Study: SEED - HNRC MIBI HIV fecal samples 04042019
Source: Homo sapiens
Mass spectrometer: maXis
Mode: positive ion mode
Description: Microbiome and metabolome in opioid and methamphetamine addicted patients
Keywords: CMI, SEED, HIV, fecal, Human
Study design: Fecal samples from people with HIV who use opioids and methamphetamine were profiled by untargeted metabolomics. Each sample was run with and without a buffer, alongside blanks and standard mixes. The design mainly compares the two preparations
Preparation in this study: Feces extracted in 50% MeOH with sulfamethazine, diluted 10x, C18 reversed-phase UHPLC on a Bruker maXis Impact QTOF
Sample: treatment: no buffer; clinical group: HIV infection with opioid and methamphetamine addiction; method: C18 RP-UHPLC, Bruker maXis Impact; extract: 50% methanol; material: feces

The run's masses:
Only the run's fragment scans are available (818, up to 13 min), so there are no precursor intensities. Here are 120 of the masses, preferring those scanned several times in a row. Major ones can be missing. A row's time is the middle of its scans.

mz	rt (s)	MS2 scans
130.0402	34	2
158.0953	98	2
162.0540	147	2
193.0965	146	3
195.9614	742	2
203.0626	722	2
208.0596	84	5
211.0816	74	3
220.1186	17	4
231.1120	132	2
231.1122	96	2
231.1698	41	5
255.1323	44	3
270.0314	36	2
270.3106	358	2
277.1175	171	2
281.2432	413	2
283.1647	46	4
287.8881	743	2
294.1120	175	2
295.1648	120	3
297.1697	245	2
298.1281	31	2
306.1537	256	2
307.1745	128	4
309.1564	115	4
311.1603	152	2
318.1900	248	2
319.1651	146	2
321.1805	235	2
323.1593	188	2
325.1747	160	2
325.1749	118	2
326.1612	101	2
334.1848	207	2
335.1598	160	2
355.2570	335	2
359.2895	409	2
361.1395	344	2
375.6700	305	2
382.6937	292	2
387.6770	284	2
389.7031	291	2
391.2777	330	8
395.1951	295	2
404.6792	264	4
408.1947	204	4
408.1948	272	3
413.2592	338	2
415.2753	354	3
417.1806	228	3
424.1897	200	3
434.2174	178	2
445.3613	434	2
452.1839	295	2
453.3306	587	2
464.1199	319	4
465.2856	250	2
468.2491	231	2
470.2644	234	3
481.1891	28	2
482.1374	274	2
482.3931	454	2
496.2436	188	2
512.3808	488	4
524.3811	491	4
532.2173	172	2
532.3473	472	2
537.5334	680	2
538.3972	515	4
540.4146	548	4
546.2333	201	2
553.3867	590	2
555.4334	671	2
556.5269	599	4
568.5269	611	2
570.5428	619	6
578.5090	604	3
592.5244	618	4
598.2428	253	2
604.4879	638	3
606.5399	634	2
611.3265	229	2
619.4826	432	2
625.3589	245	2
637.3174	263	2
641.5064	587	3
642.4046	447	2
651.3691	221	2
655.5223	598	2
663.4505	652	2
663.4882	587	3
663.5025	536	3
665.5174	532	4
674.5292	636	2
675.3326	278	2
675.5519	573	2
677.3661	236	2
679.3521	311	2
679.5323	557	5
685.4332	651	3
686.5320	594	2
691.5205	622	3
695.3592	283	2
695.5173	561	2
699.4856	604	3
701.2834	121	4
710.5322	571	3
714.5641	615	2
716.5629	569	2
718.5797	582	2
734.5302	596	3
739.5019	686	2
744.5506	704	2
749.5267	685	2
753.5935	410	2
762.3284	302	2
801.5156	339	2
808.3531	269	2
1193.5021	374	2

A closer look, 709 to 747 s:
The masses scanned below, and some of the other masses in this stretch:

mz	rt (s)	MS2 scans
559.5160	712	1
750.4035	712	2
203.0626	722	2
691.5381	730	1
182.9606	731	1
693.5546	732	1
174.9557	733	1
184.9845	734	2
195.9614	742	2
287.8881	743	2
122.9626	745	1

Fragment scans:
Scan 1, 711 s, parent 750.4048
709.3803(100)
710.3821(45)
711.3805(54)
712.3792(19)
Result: Tentative formulas, best first: C39H60NO13+ 0.12. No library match.

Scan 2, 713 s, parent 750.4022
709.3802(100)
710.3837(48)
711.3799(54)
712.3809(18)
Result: Tentative formulas, best first: C39H60NO13+ 0.12; C37H61NNaO13+ 0.12. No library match.

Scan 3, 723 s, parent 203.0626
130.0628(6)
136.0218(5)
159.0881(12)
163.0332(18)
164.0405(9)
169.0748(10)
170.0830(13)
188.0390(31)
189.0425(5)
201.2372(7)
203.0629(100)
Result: C11H11N2S+; most likely C11H10N2S as [M+H]+. No structure assigned.
Peak assignments: 130.0628 C9H8N+ loss of C2H3NS | 136.0218 C7H6NS+ loss of C4H5N | 169.0748 C11H9N2+ loss of H2S | 203.0629 C11H11N2S+ (precursor)
Chance of each structure: 1,6-dimethyl-[1,3]thiazolo[3,2-a]benzimidazole, Cc1ccc2c(c1)nc1scc(C)n12 as [M+H]+ (0.27) | 1,4-dimethyl-[1,3]thiazolo[3,2-a]benzimidazol-4-ium, Cc1csc2n1c1ccccc1[n+]2C as [M]+ (0.15) | Cc1ccc2nc3scc(C)n3c2c1 as [M+H]+ (in silico) (0.10) | other (0.48)

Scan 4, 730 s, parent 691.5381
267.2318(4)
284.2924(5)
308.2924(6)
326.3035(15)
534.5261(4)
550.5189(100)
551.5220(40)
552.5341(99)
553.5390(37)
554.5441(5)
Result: Tentative composition C37H76N2O7P+.
Peak assignments: 267.2318 C17H31O2+ | 284.2924 C18H38NO+ | 308.2924 C20H38NO+ | 326.3035 C20H40NO2+

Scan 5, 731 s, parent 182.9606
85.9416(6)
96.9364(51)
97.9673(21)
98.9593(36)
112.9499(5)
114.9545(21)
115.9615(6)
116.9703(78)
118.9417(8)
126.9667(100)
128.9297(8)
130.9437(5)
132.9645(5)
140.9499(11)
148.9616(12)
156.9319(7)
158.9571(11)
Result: Reads as inorganic or metal-containing ion.

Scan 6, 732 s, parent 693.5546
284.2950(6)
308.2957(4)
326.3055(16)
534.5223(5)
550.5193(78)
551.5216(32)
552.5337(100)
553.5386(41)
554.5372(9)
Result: Tentatively the lipid PE-Cer 35:0;O3 (C37H77N2O7P, [M+H]+).
Peak assignments: 284.2950 C18H38NO+ | 326.3055 C20H40NO2+ | 534.5223 C35H68NO2+ | 552.5337 C35H70NO3+ loss of C2H8NO4P

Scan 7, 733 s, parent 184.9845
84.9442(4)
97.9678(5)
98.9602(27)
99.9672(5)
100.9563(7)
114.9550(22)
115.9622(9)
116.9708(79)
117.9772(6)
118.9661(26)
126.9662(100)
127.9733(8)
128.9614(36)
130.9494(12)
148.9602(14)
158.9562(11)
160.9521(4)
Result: Reads as inorganic or metal-containing ion.

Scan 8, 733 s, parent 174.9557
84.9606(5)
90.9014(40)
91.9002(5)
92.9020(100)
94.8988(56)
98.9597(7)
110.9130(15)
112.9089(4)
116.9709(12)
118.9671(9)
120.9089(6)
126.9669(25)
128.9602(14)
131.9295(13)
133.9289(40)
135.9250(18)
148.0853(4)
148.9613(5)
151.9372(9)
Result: Reads as inorganic or metal-containing ion.

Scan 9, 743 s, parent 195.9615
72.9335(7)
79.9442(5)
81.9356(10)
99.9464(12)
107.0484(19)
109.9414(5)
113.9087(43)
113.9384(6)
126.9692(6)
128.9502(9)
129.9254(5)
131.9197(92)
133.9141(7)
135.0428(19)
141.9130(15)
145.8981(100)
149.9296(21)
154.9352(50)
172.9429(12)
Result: Reads as inorganic or metal-containing ion.

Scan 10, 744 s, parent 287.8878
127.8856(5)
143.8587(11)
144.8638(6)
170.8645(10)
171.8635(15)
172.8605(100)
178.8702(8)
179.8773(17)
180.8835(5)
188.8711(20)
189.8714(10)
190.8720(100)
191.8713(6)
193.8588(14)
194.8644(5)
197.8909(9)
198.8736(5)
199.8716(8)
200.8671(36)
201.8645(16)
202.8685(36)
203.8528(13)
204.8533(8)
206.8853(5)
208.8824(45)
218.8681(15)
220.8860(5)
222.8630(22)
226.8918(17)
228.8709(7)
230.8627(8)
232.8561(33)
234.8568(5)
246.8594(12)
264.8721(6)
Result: Reads as inorganic or metal-containing ion.

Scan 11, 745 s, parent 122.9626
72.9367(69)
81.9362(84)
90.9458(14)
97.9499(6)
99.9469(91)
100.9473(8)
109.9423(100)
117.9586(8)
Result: Reads as inorganic or metal-containing ion.

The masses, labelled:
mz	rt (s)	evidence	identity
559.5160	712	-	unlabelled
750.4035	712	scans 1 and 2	unlabelled
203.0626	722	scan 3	probably C11H10N2S [M+H]+
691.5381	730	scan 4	tentatively C37H76N2O7P+
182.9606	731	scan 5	probably an inorganic or metal-containing ion
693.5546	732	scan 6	tentatively PE-Cer 35:0;O3, C37H77N2O7P [M+H]+
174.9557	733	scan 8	probably an inorganic or metal-containing ion
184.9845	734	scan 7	probably an inorganic or metal-containing ion
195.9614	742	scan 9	probably an inorganic or metal-containing ion
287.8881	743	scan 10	probably an inorganic or metal-containing ion
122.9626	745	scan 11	probably an inorganic or metal-containing ion